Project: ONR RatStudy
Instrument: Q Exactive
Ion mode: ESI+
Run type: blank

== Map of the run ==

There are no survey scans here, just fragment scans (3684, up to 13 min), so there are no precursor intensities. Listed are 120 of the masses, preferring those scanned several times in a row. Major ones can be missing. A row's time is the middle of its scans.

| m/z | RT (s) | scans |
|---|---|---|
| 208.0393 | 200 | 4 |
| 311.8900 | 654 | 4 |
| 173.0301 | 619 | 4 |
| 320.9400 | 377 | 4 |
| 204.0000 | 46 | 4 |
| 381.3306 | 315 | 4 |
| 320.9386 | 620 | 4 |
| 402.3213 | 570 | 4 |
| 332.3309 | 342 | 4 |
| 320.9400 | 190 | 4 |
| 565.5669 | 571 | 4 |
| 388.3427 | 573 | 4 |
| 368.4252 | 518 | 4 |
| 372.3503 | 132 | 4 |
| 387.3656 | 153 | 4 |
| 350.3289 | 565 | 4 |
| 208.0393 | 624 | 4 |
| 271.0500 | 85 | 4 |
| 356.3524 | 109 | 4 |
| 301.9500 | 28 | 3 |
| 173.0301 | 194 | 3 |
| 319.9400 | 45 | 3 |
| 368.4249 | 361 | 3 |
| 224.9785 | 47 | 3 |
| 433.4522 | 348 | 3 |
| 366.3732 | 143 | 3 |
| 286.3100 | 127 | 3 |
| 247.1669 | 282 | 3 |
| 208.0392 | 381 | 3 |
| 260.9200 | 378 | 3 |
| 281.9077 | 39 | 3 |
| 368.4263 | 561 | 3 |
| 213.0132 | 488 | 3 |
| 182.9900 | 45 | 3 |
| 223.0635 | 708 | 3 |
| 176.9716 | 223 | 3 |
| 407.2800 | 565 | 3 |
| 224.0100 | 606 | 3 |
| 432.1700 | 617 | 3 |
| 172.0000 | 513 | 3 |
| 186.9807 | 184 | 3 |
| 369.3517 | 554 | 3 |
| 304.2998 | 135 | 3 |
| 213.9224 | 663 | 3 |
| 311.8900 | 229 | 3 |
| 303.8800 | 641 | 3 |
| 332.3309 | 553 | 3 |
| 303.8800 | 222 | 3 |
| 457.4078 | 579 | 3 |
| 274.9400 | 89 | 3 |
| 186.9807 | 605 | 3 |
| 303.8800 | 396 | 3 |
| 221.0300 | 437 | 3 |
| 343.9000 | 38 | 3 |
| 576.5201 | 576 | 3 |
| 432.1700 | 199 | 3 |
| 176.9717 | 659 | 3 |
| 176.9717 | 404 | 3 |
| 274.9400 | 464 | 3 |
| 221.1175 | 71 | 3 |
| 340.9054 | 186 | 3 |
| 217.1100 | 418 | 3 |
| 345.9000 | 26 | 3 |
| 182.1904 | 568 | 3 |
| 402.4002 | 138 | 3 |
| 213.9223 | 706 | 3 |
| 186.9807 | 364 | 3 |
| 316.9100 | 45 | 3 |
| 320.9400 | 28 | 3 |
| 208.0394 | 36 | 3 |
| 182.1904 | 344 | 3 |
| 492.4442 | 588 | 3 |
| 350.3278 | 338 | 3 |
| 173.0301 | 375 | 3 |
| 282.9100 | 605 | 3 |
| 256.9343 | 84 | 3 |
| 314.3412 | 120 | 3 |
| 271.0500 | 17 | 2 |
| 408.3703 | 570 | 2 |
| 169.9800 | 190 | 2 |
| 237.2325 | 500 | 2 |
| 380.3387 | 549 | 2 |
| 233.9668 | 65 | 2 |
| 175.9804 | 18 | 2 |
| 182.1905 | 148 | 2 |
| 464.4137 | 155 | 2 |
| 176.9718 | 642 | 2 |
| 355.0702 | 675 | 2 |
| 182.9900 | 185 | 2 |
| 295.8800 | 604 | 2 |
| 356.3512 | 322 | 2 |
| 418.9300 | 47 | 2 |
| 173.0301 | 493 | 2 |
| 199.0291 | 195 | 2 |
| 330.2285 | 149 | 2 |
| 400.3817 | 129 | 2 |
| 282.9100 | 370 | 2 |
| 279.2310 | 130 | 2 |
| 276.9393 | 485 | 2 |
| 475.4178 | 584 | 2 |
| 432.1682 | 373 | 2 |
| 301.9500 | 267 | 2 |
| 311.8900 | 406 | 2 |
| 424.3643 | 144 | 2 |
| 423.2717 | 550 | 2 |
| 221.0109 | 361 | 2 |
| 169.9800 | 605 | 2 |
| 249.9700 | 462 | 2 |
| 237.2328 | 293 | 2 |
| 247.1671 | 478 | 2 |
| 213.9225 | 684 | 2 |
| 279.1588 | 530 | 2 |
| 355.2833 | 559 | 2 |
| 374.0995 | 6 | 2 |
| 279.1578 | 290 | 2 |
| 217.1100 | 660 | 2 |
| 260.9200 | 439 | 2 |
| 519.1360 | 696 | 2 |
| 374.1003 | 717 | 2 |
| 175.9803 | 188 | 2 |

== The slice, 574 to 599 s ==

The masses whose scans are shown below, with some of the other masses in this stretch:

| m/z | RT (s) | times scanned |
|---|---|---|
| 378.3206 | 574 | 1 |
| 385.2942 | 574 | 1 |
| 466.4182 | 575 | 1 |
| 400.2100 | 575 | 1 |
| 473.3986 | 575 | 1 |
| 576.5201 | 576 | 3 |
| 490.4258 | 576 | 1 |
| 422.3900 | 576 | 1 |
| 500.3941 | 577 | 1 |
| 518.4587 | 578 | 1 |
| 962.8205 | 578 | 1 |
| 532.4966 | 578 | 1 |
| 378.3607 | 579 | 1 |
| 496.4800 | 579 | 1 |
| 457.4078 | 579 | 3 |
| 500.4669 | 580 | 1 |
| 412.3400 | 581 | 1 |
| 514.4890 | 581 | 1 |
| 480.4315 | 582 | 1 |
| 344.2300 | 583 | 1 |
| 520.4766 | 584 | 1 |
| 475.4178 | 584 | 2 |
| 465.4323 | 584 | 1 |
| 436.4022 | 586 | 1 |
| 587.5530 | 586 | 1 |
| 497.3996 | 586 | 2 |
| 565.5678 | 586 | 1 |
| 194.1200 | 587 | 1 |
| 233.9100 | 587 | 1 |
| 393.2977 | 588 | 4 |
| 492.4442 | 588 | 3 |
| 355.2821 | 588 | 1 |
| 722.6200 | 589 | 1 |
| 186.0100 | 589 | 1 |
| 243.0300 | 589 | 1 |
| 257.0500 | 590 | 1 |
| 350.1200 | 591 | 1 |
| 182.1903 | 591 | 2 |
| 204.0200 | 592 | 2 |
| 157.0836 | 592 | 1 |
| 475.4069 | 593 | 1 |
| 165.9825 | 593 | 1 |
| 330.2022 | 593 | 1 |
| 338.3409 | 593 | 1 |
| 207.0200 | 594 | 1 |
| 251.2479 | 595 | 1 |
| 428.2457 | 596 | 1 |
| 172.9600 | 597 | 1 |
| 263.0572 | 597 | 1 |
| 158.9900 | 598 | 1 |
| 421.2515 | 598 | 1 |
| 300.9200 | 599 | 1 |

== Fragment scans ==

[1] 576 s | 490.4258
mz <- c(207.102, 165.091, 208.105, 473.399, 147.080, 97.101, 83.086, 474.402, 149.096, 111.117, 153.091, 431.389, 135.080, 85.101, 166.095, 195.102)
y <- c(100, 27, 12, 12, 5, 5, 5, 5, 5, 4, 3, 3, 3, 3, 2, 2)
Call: C31H52O3, seen as [M+NH4]+. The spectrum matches alpha-TOCHOPHERYL ACETATE, CC(C)CCCC(C)CCCC(C)CCCC1(C)CCc2c(C)c(OC(C)=O)c(C)c(C)c2O1 (MSI level 2). Branching and double-bond position are not determined by this spectrum.
Peaks:
  431.389 C29H51O2+
  207.102 C12H15O3+
  195.102 C11H15O3+
  165.091 C10H13O2+
  153.091 C9H13O2+
  149.096 C10H13O+
  147.080 C10H11O+
  135.080 C9H11O+
  111.117 C8H15+
  97.101 C7H13+
  85.101 C6H13+
  83.086 C6H11+

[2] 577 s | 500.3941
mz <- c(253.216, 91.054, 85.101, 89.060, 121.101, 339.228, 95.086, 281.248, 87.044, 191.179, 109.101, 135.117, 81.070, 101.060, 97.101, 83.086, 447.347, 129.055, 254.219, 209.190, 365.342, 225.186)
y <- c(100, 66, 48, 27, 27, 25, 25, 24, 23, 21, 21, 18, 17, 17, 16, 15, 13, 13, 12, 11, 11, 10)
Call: Tentative composition C28H54NO6+. The call may need more than this one scan.
Peaks:
  447.347 C28H47O4+
  365.342 C24H45O2+
  281.248 C18H33O2+
  253.216 C16H29O2+
  225.186 C14H25O2+
  209.190 C14H25O+
  191.179 C14H23+
  135.117 C10H15+
  129.055 C6H9O3+
  121.101 C9H13+
  109.101 C8H13+
  101.060 C5H9O2+
  97.101 C7H13+
  95.086 C7H11+
  91.054 C7H7+
  87.044 C4H7O2+
  85.101 C6H13+
  83.086 C6H11+
  81.070 C6H9+

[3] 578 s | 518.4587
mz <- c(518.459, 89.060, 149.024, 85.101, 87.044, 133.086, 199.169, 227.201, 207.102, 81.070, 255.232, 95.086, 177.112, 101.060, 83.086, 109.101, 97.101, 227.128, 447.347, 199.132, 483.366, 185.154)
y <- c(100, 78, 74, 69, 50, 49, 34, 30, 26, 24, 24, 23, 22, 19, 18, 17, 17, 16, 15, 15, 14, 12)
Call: Not annotated.

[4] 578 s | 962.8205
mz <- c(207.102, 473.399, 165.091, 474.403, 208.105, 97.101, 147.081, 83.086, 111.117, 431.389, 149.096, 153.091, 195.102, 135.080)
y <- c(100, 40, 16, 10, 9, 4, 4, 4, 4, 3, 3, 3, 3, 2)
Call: Comes out with scan 1, and the two masses fit one molecule, C31H52O3, as [M+NH4]+ there and [2M+NH4]+ here. Likely alpha-TOCHOPHERYL ACETATE, CC(=O)Oc1c(C)c(C)c2c(c1C)CCC(C)(CCCC(C)CCCC(C)CCCC(C)C)O2 or a close isomer (C31H52O3, [2M+NH4]+). Likely class: Prenol lipids. Another ion of the same compound would help confirm this.
Peaks:
  473.399 C31H53O3+
  207.102 C12H15O3+
  165.091 C10H13O2+
  97.101 C7H13+

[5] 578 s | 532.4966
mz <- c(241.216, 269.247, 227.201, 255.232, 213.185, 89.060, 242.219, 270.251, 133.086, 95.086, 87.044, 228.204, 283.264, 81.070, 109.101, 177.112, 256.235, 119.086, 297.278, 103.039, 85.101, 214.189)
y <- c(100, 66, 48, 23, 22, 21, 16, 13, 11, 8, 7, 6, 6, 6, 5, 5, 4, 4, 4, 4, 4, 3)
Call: Tentative composition C31H66NO5+. The call may need more than this one scan.
Possible structures for C31H62O5 [M+NH4]+ (probability):
  2-[2-(2-tridecoxyethoxy)ethoxy]ethyl dodecanoate, CCCCCCCCCCCCCOCCOCCOCCOC(=O)CCCCCCCCCCC, p=16%
  not listed, p=84%
Peaks:
  283.264 C18H35O2+
  269.247 C17H33O2+
  255.232 C16H31O2+
  241.216 C15H29O2+
  227.201 C14H27O2+
  213.185 C13H25O2+
  109.101 C8H13+
  95.086 C7H11+
  87.044 C4H7O2+
  81.070 C6H9+

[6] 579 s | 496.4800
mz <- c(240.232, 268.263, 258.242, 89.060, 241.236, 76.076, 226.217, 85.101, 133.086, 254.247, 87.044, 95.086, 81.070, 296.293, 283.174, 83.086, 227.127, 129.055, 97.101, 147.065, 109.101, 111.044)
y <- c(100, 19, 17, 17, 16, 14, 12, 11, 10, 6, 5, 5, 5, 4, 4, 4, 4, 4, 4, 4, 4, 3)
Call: No annotation.

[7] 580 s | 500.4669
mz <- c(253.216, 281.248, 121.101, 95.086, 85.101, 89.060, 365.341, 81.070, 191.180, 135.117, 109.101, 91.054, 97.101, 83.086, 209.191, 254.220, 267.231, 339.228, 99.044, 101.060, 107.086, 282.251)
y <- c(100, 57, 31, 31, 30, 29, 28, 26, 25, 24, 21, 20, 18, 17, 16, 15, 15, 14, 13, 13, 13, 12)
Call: Ranked ion formulas (unconfirmed): C30H62NO4+, score 0.23.

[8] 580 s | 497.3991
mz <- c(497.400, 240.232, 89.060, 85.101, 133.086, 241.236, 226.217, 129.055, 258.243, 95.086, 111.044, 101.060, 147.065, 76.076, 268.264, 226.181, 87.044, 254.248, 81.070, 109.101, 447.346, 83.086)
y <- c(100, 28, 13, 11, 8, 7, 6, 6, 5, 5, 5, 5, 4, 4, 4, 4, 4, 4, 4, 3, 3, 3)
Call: No annotation.

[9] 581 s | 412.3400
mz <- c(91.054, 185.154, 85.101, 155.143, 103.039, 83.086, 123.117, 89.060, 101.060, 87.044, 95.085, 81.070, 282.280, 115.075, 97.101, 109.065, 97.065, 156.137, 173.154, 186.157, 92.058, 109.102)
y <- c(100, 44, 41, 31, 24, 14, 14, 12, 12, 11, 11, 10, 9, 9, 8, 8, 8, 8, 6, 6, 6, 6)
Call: Tentative composition C24H46NO4+. Another ion of the same compound would help confirm this.
Peaks:
  282.280 C18H36NO+
  185.154 C11H21O2+
  173.154 C10H21O2+
  156.137 C9H18NO+
  155.143 C10H19O+
  123.117 C9H15+
  115.075 C6H11O2+
  109.102 C8H13+
  109.065 C7H9O+
  103.039 C4H7O3+
  101.060 C5H9O2+
  97.101 C7H13+
  97.065 C6H9O+
  95.085 C7H11+
  91.054 C7H7+
  87.044 C4H7O2+
  85.101 C6H13+
  83.086 C6H11+
  81.070 C6H9+

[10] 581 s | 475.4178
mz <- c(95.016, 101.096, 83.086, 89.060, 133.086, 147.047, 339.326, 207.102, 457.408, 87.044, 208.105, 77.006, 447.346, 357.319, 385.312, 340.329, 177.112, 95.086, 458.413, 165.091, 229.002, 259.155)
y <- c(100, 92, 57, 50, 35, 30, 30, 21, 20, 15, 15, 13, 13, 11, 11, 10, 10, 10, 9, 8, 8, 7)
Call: Mass differences fit H2O to 457.408.

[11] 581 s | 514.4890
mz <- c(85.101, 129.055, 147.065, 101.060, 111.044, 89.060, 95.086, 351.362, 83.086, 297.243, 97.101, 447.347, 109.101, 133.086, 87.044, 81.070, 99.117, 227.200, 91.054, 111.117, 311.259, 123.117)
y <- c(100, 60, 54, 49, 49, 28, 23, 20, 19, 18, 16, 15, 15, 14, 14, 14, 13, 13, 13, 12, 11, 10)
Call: Unassigned.

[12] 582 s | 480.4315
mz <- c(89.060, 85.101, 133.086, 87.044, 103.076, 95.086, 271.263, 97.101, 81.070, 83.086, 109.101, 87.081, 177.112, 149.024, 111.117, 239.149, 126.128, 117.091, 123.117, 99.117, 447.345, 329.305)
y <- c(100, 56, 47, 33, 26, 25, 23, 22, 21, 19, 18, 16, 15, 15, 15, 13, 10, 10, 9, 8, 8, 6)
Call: No annotation.

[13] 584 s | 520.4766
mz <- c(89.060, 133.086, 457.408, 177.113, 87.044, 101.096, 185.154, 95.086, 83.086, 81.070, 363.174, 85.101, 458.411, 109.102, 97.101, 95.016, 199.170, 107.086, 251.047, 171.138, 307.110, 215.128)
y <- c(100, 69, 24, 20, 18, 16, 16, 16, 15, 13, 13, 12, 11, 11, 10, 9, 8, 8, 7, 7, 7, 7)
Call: Unknown.

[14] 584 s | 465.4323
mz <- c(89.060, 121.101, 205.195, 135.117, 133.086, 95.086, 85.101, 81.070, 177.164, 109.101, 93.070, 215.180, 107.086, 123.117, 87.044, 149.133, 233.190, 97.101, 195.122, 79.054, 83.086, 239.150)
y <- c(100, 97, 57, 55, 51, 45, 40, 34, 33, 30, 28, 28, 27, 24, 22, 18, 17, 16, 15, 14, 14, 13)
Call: No confident match or formula.

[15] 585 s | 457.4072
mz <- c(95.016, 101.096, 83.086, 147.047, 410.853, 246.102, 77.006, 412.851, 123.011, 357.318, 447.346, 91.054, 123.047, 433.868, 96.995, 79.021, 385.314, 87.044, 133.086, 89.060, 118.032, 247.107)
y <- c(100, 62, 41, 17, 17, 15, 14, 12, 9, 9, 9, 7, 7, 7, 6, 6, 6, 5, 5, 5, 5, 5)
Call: Unassigned.

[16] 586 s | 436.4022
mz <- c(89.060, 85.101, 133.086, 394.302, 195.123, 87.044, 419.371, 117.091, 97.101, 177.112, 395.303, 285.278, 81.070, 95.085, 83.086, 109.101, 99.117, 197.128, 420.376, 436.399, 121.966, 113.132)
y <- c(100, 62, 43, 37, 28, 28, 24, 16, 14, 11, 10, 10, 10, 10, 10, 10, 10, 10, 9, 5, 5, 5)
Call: Ion C24H54NO5+, likely [M+NH4]+ of C24H50O5; structure open.
Possible structures for C24H50O5 [M+NH4]+ (probability):
  2-[2-[2-(2-hexadecoxyethoxy)ethoxy]ethoxy]ethanol, CCCCCCCCCCCCCCCCOCCOCCOCCOCCO, p=50%
  not listed, p=50%
Peaks:
  436.399 C24H54NO5+ (precursor)
  419.371 C24H51O5+
  195.123 C8H19O5+
  117.091 C6H13O2+
  113.132 C8H17+
  109.101 C8H13+
  99.117 C7H15+
  97.101 C7H13+
  95.085 C7H11+
  87.044 C4H7O2+
  85.101 C6H13+
  83.086 C6H11+
  81.070 C6H9+

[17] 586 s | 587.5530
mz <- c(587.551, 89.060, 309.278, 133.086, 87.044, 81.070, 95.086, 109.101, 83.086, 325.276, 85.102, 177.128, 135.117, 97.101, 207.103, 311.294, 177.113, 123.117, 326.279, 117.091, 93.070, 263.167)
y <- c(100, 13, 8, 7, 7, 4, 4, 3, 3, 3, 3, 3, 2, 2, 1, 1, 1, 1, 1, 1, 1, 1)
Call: Unassigned.

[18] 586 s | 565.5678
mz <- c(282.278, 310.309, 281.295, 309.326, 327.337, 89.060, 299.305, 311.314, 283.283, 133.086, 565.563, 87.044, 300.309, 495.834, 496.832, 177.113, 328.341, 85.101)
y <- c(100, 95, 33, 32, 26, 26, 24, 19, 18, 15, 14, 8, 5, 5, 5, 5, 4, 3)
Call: [M+H]+ of C36H72N2O2; a weak lead is N-[2-(hexadecanoylamino)ethyl]octadecanamide, CCCCCCCCCCCCCCCCCC(=O)NCCNC(=O)CCCCCCCCCCCCCCC or something close to it.
Possible structures for C36H72N2O2 [M+H]+ (probability):
  N-[2-(hexadecanoylamino)ethyl]octadecanamide, CCCCCCCCCCCCCCCCCC(=O)NCCNC(=O)CCCCCCCCCCCCCCC, p=42%
  not listed, p=58%
Peaks:
  565.563 C36H73N2O2+ (precursor)
  327.337 C20H43N2O+
  310.309 C20H40NO+
  309.326 C20H41N2+
  299.305 C18H39N2O+
  282.278 C18H36NO+
  281.295 C18H37N2+
  87.044 C4H7O2+

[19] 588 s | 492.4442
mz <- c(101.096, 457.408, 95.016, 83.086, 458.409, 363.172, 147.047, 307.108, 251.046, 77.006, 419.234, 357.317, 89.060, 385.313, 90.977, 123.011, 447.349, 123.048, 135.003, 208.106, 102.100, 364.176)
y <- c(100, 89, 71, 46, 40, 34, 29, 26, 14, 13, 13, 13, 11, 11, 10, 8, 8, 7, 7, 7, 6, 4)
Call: Mass differences fit H2O + NH3 to 457.408.

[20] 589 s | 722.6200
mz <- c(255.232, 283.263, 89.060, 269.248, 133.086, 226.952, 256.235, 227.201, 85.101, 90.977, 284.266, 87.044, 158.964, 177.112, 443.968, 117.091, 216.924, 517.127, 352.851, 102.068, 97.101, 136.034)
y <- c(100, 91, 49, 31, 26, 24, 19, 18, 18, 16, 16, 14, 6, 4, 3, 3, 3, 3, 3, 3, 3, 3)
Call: Unknown.

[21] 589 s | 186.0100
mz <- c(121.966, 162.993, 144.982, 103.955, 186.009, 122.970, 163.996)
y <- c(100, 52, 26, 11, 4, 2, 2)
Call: Likely inorganic or metal-containing ion.

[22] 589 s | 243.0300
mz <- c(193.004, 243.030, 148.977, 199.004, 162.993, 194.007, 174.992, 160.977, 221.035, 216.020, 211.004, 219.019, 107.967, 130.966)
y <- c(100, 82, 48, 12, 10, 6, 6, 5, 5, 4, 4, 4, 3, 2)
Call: Likely metal adduct ion.

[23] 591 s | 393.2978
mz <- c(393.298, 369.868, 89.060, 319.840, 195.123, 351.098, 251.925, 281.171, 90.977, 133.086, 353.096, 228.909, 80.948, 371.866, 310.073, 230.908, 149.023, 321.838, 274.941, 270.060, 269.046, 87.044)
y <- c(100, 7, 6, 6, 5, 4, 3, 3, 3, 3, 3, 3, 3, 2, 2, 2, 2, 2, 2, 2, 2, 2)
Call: Tentative composition C22H42NaO4+. Another ion of the same compound would help confirm this.

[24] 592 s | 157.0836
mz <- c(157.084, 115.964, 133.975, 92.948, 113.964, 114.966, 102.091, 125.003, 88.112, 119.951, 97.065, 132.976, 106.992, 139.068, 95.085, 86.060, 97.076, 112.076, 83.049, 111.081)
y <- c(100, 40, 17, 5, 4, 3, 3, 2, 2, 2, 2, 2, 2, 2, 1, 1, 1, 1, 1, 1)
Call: Tentative composition C6H14NaO3+. The call may need more than this one scan.

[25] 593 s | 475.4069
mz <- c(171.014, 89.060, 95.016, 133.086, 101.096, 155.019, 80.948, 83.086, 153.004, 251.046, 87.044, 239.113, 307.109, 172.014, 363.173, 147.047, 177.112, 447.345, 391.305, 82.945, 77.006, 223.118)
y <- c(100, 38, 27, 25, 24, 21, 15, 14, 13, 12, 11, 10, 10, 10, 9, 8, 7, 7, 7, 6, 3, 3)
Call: No annotation.

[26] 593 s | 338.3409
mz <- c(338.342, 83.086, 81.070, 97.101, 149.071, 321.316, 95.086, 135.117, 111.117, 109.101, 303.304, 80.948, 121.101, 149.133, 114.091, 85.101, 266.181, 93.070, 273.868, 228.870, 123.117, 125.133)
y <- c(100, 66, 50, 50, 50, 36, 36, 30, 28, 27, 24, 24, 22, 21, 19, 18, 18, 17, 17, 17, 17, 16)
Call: Ion C22H44NO+, likely [M+H]+ of C22H43NO; structure open.
Peaks:
  338.342 C22H44NO+ (precursor)
  321.316 C22H41O+
  303.304 C22H39+
  149.133 C11H17+
  135.117 C10H15+
  125.133 C9H17+
  123.117 C9H15+
  121.101 C9H13+
  114.091 C6H12NO+
  111.117 C8H15+
  109.101 C8H13+
  97.101 C7H13+
  95.086 C7H11+
  93.070 C7H9+
  85.101 C6H13+
  83.086 C6H11+
  81.070 C6H9+

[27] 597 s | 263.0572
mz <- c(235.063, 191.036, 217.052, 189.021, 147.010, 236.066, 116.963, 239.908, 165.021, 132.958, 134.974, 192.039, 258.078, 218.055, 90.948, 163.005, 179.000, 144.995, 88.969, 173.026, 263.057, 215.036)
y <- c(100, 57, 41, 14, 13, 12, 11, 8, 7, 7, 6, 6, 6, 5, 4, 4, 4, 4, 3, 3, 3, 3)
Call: Mass differences fit CO to 235.063, CH2O2 to 217.052. Ranked ion formulas (unconfirmed): C10H15O6S+, score 0.73. The first would be C10H14O6S as [M+H]+. Assuming C10H15O6S+: fragment formulas: 235.063 C9H15O5S+, 217.052 C9H13O4S+, 191.036 C7H11O4S+, 189.021 C7H9O4S+, 179.000 C5H7O5S+, 165.021 C5H9O4S+, 163.005 C5H7O4S+, 147.010 C5H7O3S+, 134.974 C3H3O4S+, 132.958 C3HO4S+, 116.963 C3HO3S+.

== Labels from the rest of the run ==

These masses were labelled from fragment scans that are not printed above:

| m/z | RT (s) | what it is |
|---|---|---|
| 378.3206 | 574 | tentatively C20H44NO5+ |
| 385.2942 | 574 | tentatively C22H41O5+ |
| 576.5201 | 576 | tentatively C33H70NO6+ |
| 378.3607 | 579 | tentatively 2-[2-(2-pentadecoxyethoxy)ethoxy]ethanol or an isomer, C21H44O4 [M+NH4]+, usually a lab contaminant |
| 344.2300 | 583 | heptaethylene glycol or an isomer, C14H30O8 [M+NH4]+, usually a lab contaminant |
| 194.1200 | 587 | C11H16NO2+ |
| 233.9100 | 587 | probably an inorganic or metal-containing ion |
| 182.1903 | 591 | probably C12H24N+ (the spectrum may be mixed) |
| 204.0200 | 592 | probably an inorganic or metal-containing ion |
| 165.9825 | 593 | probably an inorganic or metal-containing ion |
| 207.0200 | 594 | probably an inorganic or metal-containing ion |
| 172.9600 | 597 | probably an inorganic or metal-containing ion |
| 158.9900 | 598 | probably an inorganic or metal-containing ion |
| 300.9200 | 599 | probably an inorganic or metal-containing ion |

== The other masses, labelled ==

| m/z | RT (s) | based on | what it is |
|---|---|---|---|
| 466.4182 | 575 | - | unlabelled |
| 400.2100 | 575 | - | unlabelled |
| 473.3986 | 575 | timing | probably [M+H]+ of the molecule that gives 490.4258 (putatively alpha-TOCHOPHERYL ACETATE or an isomer) |
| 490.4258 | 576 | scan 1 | putatively alpha-TOCHOPHERYL ACETATE or an isomer, C31H52O3 [M+NH4]+ |
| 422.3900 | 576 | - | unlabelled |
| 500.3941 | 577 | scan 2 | tentatively C28H54NO6+ |
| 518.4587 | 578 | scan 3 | unlabelled |
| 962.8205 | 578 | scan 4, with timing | probably [2M+NH4]+ of the molecule that gives 490.4258 (putatively alpha-TOCHOPHERYL ACETATE or an isomer) |
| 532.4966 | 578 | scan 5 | tentatively C31H66NO5+ |
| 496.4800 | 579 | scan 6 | unlabelled |
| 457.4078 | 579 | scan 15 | unlabelled |
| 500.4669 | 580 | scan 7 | unlabelled |
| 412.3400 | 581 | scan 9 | tentatively C24H46NO4+ |
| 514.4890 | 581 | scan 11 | unlabelled |
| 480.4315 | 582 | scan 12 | unlabelled |
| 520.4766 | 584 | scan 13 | unlabelled |
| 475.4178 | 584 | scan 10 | unlabelled |
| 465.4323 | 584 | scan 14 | unlabelled |
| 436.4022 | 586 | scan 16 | probably C24H50O5 [M+NH4]+ |
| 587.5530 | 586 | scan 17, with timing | probably [M+Na]+ of the molecule that gives 565.5678 (tentatively N-[2-(hexadecanoylamino)ethyl]octadecanamide or an isomer), usually a lab contaminant |
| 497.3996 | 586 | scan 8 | unlabelled |
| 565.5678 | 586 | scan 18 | tentatively N-[2-(hexadecanoylamino)ethyl]octadecanamide or an isomer, C36H72N2O2 [M+H]+, usually a lab contaminant |
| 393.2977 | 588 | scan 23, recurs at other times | tentatively C22H42NaO4+ (perhaps background, or a peak's tail) |
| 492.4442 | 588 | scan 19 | unlabelled |
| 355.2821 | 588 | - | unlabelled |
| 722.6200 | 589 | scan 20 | unlabelled |
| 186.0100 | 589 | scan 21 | probably an inorganic or metal-containing ion |
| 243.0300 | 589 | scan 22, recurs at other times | probably a metal adduct ion (perhaps background, or a peak's tail) |
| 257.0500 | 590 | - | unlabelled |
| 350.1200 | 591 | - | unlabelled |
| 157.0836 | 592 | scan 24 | tentatively C6H14NaO3+ |
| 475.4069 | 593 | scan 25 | unlabelled |
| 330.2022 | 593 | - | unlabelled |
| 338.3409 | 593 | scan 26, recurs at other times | probably C22H43NO [M+H]+ (perhaps background, or a peak's tail) |
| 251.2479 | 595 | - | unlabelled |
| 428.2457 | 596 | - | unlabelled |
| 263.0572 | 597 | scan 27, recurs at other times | unlabelled (perhaps background, or a peak's tail) |
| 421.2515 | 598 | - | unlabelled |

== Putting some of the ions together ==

- At 576 s, 3 masses probably come from one molecule, putatively alpha-TOCHOPHERYL ACETATE or an isomer (C31H52O3): 490.4258 [M+NH4]+, 473.3986 [M+H]+ and 962.8205 [2M+NH4]+.
- At 586 s, 2 masses probably come from one molecule, tentatively N-[2-(hexadecanoylamino)ethyl]octadecanamide or an isomer (C36H72N2O2), usually a lab contaminant: 565.5678 [M+H]+ and 587.5530 [M+Na]+.